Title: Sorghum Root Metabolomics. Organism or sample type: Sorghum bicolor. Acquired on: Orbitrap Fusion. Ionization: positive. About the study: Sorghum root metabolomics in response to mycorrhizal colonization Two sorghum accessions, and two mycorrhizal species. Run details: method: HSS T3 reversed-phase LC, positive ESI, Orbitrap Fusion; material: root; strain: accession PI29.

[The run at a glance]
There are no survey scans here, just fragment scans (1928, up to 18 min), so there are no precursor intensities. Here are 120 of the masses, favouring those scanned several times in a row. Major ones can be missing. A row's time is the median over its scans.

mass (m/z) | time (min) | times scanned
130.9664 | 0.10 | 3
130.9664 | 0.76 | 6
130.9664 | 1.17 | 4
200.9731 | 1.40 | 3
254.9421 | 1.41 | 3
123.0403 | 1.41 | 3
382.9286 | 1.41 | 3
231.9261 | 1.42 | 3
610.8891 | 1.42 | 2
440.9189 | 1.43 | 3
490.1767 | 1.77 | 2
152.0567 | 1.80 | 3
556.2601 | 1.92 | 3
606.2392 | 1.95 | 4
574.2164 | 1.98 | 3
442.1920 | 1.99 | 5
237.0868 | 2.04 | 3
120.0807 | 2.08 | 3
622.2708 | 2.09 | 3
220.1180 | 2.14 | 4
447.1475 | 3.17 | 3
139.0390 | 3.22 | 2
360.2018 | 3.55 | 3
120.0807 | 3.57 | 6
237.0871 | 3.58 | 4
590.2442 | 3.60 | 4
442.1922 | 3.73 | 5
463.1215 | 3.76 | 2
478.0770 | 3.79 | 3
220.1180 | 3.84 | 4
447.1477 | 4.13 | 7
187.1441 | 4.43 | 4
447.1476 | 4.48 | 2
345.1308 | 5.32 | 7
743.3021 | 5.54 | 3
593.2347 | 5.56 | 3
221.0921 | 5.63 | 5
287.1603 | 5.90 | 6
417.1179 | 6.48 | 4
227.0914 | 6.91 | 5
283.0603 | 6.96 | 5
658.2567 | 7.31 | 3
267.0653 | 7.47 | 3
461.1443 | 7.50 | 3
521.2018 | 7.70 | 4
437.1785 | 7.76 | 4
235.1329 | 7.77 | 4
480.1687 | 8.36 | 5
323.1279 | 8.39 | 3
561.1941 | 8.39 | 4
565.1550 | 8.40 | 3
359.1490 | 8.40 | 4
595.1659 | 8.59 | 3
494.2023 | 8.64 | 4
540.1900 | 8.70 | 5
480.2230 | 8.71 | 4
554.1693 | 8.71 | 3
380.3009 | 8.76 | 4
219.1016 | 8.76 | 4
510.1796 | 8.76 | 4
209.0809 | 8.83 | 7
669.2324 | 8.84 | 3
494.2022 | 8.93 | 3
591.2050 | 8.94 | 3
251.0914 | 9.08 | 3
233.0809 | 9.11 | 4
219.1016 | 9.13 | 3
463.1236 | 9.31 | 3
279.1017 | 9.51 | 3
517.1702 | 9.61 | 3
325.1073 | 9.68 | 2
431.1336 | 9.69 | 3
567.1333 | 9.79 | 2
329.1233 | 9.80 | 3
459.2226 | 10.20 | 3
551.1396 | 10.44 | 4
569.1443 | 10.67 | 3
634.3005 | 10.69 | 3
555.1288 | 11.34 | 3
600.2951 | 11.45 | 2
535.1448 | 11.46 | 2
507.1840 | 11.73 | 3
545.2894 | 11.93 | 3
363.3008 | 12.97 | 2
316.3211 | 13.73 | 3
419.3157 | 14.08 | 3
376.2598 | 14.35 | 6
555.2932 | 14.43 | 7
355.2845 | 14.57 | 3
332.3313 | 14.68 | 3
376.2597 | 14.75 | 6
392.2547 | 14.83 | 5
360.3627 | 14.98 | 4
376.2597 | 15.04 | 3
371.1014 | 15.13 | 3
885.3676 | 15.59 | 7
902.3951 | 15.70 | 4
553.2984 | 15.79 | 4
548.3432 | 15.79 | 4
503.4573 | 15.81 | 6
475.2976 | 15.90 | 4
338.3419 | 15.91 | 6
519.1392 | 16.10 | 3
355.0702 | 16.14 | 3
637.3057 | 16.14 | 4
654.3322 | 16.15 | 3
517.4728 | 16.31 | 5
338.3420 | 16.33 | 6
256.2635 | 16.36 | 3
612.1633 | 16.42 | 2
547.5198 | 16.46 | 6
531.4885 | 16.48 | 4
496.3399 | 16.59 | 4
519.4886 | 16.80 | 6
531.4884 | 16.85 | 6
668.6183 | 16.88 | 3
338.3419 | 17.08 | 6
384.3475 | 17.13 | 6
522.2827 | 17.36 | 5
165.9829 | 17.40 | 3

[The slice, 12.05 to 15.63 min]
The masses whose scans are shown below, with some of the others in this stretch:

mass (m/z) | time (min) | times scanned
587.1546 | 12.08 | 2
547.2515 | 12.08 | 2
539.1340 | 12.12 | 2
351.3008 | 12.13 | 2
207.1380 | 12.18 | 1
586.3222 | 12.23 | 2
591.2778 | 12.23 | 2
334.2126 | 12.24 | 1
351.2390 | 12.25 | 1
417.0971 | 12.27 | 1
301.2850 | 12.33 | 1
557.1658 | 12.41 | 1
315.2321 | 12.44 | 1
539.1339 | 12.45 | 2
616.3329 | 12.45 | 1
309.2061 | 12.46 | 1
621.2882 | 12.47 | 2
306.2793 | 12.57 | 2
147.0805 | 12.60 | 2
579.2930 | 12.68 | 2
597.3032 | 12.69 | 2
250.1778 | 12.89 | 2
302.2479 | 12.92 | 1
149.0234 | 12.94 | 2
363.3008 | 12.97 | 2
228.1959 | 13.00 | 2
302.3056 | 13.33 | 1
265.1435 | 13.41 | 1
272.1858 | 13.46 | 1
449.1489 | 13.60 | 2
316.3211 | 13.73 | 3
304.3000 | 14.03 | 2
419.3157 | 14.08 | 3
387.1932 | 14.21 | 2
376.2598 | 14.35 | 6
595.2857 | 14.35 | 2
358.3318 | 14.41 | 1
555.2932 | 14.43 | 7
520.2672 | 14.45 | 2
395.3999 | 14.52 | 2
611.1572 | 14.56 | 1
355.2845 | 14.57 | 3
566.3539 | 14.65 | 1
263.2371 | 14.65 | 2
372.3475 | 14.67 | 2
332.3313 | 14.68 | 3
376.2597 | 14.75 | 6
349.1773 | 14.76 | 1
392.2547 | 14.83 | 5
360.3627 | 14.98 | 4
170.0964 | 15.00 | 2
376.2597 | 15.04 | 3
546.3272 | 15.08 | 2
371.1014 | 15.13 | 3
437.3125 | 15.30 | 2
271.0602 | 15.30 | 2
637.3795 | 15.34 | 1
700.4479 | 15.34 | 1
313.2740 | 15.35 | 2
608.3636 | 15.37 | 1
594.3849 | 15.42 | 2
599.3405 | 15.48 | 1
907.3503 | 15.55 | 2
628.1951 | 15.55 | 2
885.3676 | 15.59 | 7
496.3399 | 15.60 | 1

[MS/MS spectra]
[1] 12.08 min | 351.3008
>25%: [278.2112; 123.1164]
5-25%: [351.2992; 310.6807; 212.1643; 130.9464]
Likely formula C21H38N2O2 ([M+H]+, ion C21H39N2O2+). Estimated probability 0.94.
Assigned peaks: 123.1164 = C9H15+; 212.1643 = C12H22NO2+; 278.2112 = C17H28NO2+; 351.2992 = C21H39N2O2+ precursor
Ranked candidates for C21H38N2O2 [M+H]+: CCCCCCCCC1CC(=O)N(C2CC(C)(C)NC(C)(C)C2)C1=O 0.23; CCC1C(=O)N(C2CC(C)(C)NC(C)(C)C2)C(=O)C1C(C)(CC)CC 0.05; CCC(C)(C)CC1C(=O)N(C2CC(C)(C)NC(C)(C)C2)C(=O)C1(C)C 0.04; not listed 0.68

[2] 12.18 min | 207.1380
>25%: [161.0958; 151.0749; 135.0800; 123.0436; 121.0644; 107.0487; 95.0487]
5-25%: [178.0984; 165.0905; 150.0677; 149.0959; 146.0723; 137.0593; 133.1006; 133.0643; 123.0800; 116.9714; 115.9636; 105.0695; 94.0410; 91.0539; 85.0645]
Composition C13H19O2+; not identified further. Estimated probability 0.99.
Assigned peaks: 85.0645 = C5H9O+; 91.0539 = C7H7+; 95.0487 = C6H7O+; 105.0695 = C8H9+; 107.0487 = C7H7O+; 121.0644 = C8H9O+; 123.0436 = C7H7O2+; 123.0800 = C8H11O+; 133.0643 = C9H9O+; 133.1006 = C10H13+; 135.0800 = C9H11O+; 137.0593 = C8H9O2+; 146.0723 = C10H10O+•; 149.0959 = C10H13O+; 151.0749 = C9H11O2+; 161.0958 = C11H13O+; 165.0905 = C10H13O2+

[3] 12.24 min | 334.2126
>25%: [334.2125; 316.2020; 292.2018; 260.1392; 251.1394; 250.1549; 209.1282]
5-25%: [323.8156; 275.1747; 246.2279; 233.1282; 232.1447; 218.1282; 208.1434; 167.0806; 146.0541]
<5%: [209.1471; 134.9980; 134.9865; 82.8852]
Composition C18H28N3O3+; not identified further. Estimated probability 0.99.
Assigned peaks: 167.0806 = C8H11N2O2+; 208.1434 = C11H18N3O+; 209.1282 = C11H17N2O2+; 218.1282 = C12H16N3O+; 232.1447 = C15H20O2+•; 233.1282 = C13H17N2O2+; 250.1549 = C13H20N3O2+; 260.1392 = C14H18N3O2+; 275.1747 = C16H23N2O2+; 292.2018 = C16H26N3O2+; 334.2125 = C18H28N3O3+ precursor

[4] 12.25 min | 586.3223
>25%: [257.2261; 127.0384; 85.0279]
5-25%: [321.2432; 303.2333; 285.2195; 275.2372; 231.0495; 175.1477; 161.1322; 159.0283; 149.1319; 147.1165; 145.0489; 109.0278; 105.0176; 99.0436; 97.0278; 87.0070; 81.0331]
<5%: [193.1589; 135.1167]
Likely formula C29H44O11 ([M+NH4]+, ion C29H48NO11+). Estimated probability 0.97.
Assigned peaks: 81.0331 = C5H5O+; 85.0279 = C4H5O2+; 87.0070 = C3H3O3+; 97.0278 = C5H5O2+; 99.0436 = C5H7O2+; 105.0176 = C3H5O4+; 109.0278 = C6H5O2+; 127.0384 = C6H7O3+; 145.0489 = C6H9O4+; 147.1165 = C11H15+; 149.1319 = C11H17+; 159.0283 = C6H7O5+; 161.1322 = C12H17+; 175.1477 = C13H19+; 193.1589 = C13H21O+; 231.0495 = C9H11O7+; 257.2261 = C19H29+; 285.2195 = C20H29O+; 321.2432 = C23H31N+•

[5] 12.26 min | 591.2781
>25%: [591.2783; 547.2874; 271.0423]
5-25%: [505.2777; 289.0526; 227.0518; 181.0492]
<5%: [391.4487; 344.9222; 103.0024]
Appears at about the same time as scan 4, and the two masses fit one molecule, C29H44O11, as [M+NH4]+ there and [M+Na]+ here. So this ion is probably C29H44NaO11+.
Assigned peaks: 103.0024 = C3H3O4+; 181.0492 = C9H9O4+; 227.0518 = C8H12NaO6+; 271.0423 = C9H12NaO8+; 289.0526 = C9H14NaO9+; 505.2777 = C28H41O8+; 547.2874 = C28H44NaO9+; 591.2783 = C29H44NaO11+ precursor

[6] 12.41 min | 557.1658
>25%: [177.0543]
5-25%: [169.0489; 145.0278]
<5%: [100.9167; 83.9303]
Composition C28H29O12+; not identified further. Estimated probability 0.91.
Assigned peaks: 145.0278 = C9H5O2+; 169.0489 = C8H9O4+; 177.0543 = C10H9O3+

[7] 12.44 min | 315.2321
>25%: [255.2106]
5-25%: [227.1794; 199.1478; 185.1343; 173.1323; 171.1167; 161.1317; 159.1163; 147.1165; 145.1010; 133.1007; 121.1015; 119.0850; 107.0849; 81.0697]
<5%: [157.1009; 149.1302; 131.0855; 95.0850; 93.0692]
Composition C21H31O2+; not identified further. Estimated probability 1.00.
Assigned peaks: 81.0697 = C6H9+; 93.0692 = C7H9+; 95.0850 = C7H11+; 107.0849 = C8H11+; 119.0850 = C9H11+; 121.1015 = C9H13+; 131.0855 = C10H11+; 133.1007 = C10H13+; 145.1010 = C11H13+; 147.1165 = C11H15+; 157.1009 = C12H13+; 159.1163 = C12H15+; 161.1317 = C12H17+; 171.1167 = C13H15+; 173.1323 = C13H17+; 199.1478 = C15H19+; 227.1794 = C17H23+; 255.2106 = C19H27+

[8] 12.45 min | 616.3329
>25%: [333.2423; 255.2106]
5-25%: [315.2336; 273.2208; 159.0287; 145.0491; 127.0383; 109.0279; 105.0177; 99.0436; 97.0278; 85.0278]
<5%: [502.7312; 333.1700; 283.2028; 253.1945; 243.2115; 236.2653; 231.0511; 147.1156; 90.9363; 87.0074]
Likely formula C30H46O12 ([M+NH4]+, ion C30H50NO12+). Estimated probability 0.99.
Assigned peaks: 85.0278 = C4H5O2+; 87.0074 = C3H3O3+; 97.0278 = C5H5O2+; 99.0436 = C5H7O2+; 105.0177 = C3H5O4+; 109.0279 = C6H5O2+; 127.0383 = C6H7O3+; 145.0491 = C6H9O4+; 159.0287 = C6H7O5+; 255.2106 = C19H27+; 273.2208 = C19H29O+; 333.2423 = C21H33O3+

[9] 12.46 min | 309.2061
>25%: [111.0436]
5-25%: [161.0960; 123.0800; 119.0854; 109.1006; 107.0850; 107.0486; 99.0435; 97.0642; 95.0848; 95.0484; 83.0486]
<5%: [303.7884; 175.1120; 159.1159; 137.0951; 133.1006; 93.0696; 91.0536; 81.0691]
Composition C18H29O4+; not identified further. Estimated probability 0.99.
Assigned peaks: 83.0486 = C5H7O+; 91.0536 = C7H7+; 95.0484 = C6H7O+; 95.0848 = C7H11+; 97.0642 = C6H9O+; 99.0435 = C5H7O2+; 107.0486 = C7H7O+; 107.0850 = C8H11+; 109.1006 = C8H13+; 111.0436 = C6H7O2+; 119.0854 = C9H11+; 123.0800 = C8H11O+; 137.0951 = C9H13O+; 161.0960 = C11H13O+; 175.1120 = C12H15O+

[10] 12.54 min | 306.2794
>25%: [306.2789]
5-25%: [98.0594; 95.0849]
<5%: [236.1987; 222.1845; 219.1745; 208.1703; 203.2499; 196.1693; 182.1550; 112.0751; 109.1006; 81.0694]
Likely formula C20H35NO ([M+H]+, ion C20H36NO+). Estimated probability 0.95.
Assigned peaks: 81.0694 = C6H9+; 95.0849 = C7H11+; 98.0594 = C5H8NO+; 109.1006 = C8H13+; 112.0751 = C6H10NO+; 196.1693 = C12H22NO+; 219.1745 = C15H23O+; 222.1845 = C14H24NO+; 306.2789 = C20H36NO+ precursor

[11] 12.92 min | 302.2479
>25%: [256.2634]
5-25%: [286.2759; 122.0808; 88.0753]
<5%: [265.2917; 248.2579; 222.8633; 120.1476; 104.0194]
Ion formula probably C20H32NO+. Much of the strong signal is not assigned to this ion.

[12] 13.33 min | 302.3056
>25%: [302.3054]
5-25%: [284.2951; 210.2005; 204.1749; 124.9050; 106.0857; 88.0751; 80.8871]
Composition C18H40NO2+; not identified further.

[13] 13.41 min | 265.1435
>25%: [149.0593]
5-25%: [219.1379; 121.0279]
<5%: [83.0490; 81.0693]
Composition C15H21O4+; not identified further. Estimated probability 1.00.
Assigned peaks: 121.0279 = C7H5O2+; 149.0593 = C9H9O2+; 219.1379 = C14H19O2+

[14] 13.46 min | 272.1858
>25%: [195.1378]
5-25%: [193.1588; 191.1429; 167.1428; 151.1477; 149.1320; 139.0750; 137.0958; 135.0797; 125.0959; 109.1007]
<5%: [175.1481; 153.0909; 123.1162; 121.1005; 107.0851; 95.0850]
Likely formula C14H22O4 ([M+NH4]+, ion C14H26NO4+). Estimated probability 0.97.
Assigned peaks: 95.0850 = C7H11+; 109.1007 = C8H13+; 125.0959 = C8H13O+; 135.0797 = C9H11O+; 137.0958 = C9H13O+; 139.0750 = C8H11O2+; 149.1320 = C11H17+; 151.1477 = C11H19+; 167.1428 = C11H19O+; 175.1481 = C13H19+; 191.1429 = C13H19O+; 193.1588 = C13H21O+; 195.1378 = C12H19O2+

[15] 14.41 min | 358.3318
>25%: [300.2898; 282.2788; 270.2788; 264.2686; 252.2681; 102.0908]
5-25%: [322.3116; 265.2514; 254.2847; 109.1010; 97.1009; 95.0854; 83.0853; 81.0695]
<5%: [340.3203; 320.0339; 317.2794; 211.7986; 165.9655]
Likely formula C21H43NO3 ([M+H]+, ion C21H44NO3+). Estimated probability 0.73.
Assigned peaks: 81.0695 = C6H9+; 83.0853 = C6H11+; 95.0854 = C7H11+; 97.1009 = C7H13+; 102.0908 = C5H12NO+; 109.1010 = C8H13+; 252.2681 = C17H34N+; 264.2686 = C18H34N+; 265.2514 = C18H33O+; 270.2788 = C17H36NO+; 282.2788 = C18H36NO+; 340.3203 = C21H42NO2+
Ranked candidates for C21H43NO3 [M+H]+: CCCCCCCCCCCCCCC1OC(C)(C)OC1C(N)CO 0.14; CCCCCCCCCCCCCCC(O)C1OC(C)(C)OCC1N 0.06; not listed 0.80

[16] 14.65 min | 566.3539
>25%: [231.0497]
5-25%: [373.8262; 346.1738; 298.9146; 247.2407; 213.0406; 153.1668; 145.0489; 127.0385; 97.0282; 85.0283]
By mass alone: 145.0489 C6H9O4+, 127.0385 C6H7O3+, 97.0282 C5H5O2+, 85.0283 C4H5O2+.

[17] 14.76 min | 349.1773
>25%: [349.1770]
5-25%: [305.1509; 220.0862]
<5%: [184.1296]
[M+H]+ of C19H20N6O, probably c1ccc(Nc2nc(Nc3ccccc3)nc(N3CCOCC3)n2)cc1. Estimated probability 0.70.
Assigned peaks: 220.0862 = C14H10N3+; 349.1770 = C19H21N6O+ precursor
Ranked candidates for C19H20N6O [M+H]+: c1ccc(Nc2nc(Nc3ccccc3)nc(N3CCOCC3)n2)cc1 0.70; not listed 0.30

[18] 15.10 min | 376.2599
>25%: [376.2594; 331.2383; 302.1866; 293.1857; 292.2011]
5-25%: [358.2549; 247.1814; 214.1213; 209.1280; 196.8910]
Likely formula C21H33N3O3 ([M+H]+, ion C21H34N3O3+). Estimated probability 0.94.
Assigned peaks: 209.1280 = C11H17N2O2+; 214.1213 = C14H16NO+; 292.2011 = C16H26N3O2+; 293.1857 = C16H25N2O3+; 302.1866 = C19H26O3+•; 376.2594 = C21H34N3O3+ precursor
Ranked candidates for C21H33N3O3 [M+H]+: CC(C)(C)C(=O)Nc1cc(NC(=O)C(C)(C)C)cc(NC(=O)C(C)(C)C)c1 0.52; N-[3,5-bis(2-methylbutanoylamino)phenyl]-2-methylbutanamide, CCC(C)C(=O)Nc1cc(NC(=O)C(C)CC)cc(NC(=O)C(C)CC)c1 0.10; CC(C)(C)C(=O)Nc1ccc(NC(=O)C(C)(C)C)c(NC(=O)C(C)(C)C)c1 0.03; not listed 0.35

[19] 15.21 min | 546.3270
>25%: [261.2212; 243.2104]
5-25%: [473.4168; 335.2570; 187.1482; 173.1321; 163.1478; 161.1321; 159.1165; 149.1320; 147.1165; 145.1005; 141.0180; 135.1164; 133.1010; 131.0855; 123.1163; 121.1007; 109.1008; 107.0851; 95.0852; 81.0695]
Likely formula C27H44O10 ([M+NH4]+, ion C27H48NO10+). Estimated probability 0.96. Likely class: Fatty Acyls.
Assigned peaks: 81.0695 = C6H9+; 95.0852 = C7H11+; 107.0851 = C8H11+; 109.1008 = C8H13+; 121.1007 = C9H13+; 123.1163 = C9H15+; 131.0855 = C10H11+; 133.1010 = C10H13+; 135.1164 = C10H15+; 141.0180 = C6H5O4+; 145.1005 = C11H13+; 147.1165 = C11H15+; 149.1320 = C11H17+; 159.1165 = C12H15+; 161.1321 = C12H17+; 163.1478 = C12H19+; 173.1321 = C13H17+; 187.1482 = C14H19+; 243.2104 = C18H27+; 261.2212 = C18H29O+; 335.2570 = C21H35O3+

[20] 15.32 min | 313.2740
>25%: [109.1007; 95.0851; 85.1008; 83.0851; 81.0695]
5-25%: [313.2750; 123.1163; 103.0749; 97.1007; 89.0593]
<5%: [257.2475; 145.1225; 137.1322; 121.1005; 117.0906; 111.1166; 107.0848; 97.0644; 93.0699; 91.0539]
Composition C19H37O3+; not identified further. Estimated probability 1.00. Likely class: Glycerolipids.
Assigned peaks: 81.0695 = C6H9+; 83.0851 = C6H11+; 85.1008 = C6H13+; 95.0851 = C7H11+; 97.1007 = C7H13+; 103.0749 = C5H11O2+; 109.1007 = C8H13+; 117.0906 = C6H13O2+; 123.1163 = C9H15+; 137.1322 = C10H17+; 313.2750 = C19H37O3+ precursor

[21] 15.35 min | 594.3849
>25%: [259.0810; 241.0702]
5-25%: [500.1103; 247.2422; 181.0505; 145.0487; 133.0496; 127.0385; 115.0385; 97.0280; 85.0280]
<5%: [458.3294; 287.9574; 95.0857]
Likely formula C29H52O11 ([M+NH4]+, ion C29H56NO11+). Estimated probability 0.96.
Assigned peaks: 85.0280 = C4H5O2+; 95.0857 = C7H11+; 97.0280 = C5H5O2+; 115.0385 = C5H7O3+; 127.0385 = C6H7O3+; 133.0496 = C5H9O4+; 145.0487 = C6H9O4+; 241.0702 = C11H13O6+; 259.0810 = C11H15O7+

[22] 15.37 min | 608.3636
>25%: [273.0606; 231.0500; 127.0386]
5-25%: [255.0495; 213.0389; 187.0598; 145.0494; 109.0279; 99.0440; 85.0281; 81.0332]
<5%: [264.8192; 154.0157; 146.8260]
Likely formula C29H50O12 ([M+NH4]+, ion C29H54NO12+). Estimated probability 0.84.
Assigned peaks: 81.0332 = C5H5O+; 85.0281 = C4H5O2+; 99.0440 = C5H7O2+; 109.0279 = C6H5O2+; 127.0386 = C6H7O3+; 145.0494 = C6H9O4+; 187.0598 = C8H11O5+; 213.0389 = C9H9O6+; 231.0500 = C9H11O7+; 255.0495 = C11H11O7+

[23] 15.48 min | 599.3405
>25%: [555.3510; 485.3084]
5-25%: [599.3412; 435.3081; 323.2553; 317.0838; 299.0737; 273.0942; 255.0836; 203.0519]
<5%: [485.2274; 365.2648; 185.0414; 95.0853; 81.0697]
Appears at about the same time as scan 21, and together they fit one molecule, C29H52O11, as [M+NH4]+ there and [M+Na]+ here. That would make the ion C29H52NaO11+.
Assigned peaks: 185.0414 = C6H10NaO5+; 203.0519 = C6H12NaO6+; 255.0836 = C10H16NaO6+; 273.0942 = C10H18NaO7+; 299.0737 = C11H16NaO8+; 317.0838 = C11H18NaO9+; 323.2553 = C18H36NaO3+; 435.3081 = C26H43O5+; 485.3084 = C26H45O8+; 599.3412 = C29H52NaO11+ precursor

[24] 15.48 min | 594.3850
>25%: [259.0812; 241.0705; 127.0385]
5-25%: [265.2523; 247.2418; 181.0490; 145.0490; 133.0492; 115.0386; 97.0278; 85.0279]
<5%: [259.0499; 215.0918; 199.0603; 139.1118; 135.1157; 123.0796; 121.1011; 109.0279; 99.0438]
Likely formula C29H52O11 ([M+NH4]+, ion C29H56NO11+). Estimated probability 0.97.
Assigned peaks: 85.0279 = C4H5O2+; 97.0278 = C5H5O2+; 115.0386 = C5H7O3+; 123.0796 = C8H11O+; 127.0385 = C6H7O3+; 133.0492 = C5H9O4+; 145.0490 = C6H9O4+; 181.0490 = C9H9O4+; 241.0705 = C11H13O6+; 247.2418 = C18H31+; 259.0812 = C11H15O7+; 265.2523 = C18H33O+

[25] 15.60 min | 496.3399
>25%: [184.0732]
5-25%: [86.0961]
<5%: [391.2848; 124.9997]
Composition C24H51NO7P+; not identified further. Estimated probability 1.00.
Assigned peaks: 86.0961 = C5H12N+; 184.0732 = C5H15NO4P+

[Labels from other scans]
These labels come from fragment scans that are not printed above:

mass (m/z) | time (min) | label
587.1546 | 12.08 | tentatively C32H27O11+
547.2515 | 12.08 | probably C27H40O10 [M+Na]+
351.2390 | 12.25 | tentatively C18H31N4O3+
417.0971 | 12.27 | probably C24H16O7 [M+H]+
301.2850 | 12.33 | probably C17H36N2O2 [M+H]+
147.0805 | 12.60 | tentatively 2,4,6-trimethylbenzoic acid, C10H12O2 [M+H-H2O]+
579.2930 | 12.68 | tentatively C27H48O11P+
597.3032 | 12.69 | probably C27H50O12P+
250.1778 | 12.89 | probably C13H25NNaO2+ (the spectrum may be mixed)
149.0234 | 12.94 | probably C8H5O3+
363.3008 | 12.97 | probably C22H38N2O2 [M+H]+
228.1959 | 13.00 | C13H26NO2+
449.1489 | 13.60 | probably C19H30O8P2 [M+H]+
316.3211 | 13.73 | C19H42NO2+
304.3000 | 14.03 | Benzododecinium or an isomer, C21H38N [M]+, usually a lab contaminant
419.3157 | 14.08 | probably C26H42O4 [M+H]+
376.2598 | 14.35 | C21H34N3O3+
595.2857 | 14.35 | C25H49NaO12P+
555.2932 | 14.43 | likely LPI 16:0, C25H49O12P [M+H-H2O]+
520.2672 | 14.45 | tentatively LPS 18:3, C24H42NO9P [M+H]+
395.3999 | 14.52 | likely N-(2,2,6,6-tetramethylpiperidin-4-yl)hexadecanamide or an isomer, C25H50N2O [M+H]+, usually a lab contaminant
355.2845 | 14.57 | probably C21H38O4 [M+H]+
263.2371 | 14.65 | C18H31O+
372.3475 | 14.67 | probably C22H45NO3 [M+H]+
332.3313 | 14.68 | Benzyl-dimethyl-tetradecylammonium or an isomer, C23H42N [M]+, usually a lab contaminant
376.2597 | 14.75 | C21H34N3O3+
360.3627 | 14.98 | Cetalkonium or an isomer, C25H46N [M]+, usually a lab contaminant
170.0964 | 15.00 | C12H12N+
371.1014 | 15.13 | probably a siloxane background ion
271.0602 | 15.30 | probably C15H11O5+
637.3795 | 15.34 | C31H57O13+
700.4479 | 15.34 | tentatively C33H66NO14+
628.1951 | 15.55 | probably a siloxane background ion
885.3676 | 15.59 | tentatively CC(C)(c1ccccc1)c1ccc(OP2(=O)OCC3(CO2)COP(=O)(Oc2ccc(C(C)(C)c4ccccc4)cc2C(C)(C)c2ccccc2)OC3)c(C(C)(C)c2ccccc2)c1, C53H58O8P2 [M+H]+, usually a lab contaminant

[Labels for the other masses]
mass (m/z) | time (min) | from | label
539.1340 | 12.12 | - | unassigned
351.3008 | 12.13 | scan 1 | probably C21H38N2O2 [M+H]+
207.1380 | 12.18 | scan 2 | C13H19O2+
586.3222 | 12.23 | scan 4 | probably C29H44O11 [M+NH4]+
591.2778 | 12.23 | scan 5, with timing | probably [M+Na]+ of the molecule that gives 586.3222 (C29H44O11)
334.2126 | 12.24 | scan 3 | C18H28N3O3+
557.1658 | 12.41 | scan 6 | C28H29O12+
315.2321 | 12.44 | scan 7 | C21H31O2+
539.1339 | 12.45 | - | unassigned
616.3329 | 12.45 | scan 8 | probably C30H46O12 [M+NH4]+
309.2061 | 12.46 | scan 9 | C18H29O4+
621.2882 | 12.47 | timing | probably [M+Na]+ of the molecule that gives 616.3329 (C30H46O12)
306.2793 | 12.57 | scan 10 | probably C20H35NO [M+H]+
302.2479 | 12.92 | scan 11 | tentatively C20H32NO+ (the spectrum may be mixed)
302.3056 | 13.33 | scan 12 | probably C18H40NO2+
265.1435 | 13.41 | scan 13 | C15H21O4+
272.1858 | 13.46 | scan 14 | probably C14H22O4 [M+NH4]+
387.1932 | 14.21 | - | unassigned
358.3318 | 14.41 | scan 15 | probably C21H43NO3 [M+H]+
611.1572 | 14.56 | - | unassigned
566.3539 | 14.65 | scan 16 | unassigned
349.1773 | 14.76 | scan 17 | likely c1ccc(Nc2nc(Nc3ccccc3)nc(N3CCOCC3)n2)cc1, C19H20N6O [M+H]+, usually a lab contaminant
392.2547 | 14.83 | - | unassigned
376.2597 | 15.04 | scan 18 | probably C21H33N3O3 [M+H]+
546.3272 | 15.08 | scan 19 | probably C27H44O10 [M+NH4]+
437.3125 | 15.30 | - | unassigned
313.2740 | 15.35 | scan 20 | C19H37O3+
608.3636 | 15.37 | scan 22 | probably C29H50O12 [M+NH4]+
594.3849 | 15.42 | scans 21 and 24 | probably C29H52O11 [M+NH4]+
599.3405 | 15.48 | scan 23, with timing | probably [M+Na]+ of the molecule that gives 594.3849 (C29H52O11)
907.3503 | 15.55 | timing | probably [M+Na]+ of the molecule that gives 885.3676 (C53H58O8P2), usually a lab contaminant
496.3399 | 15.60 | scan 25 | C24H51NO7P+

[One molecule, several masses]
- At 12.23 min, 2 masses probably come from one molecule, C29H44O11: 586.3222 [M+NH4]+ and 591.2778 [M+Na]+.
- At 12.45 min, 2 masses probably come from one molecule, C30H46O12: 616.3329 [M+NH4]+ and 621.2882 [M+Na]+.
- At 15.42 min, 2 masses probably come from one molecule, C29H52O11: 594.3849 [M+NH4]+ and 599.3405 [M+Na]+.
- At 15.59 min, 2 masses probably come from one molecule, tentatively CC(C)(c1ccccc1)c1ccc(OP2(=O)OCC3(CO2)COP(=O)(Oc2ccc(C(C)(C)c4ccccc4)cc2C(C)(C)c2ccccc2)OC3)c(C(C)(C)c2ccccc2)c1 (C53H58O8P2), usually a lab contaminant: 885.3676 [M+H]+ and 907.3503 [M+Na]+.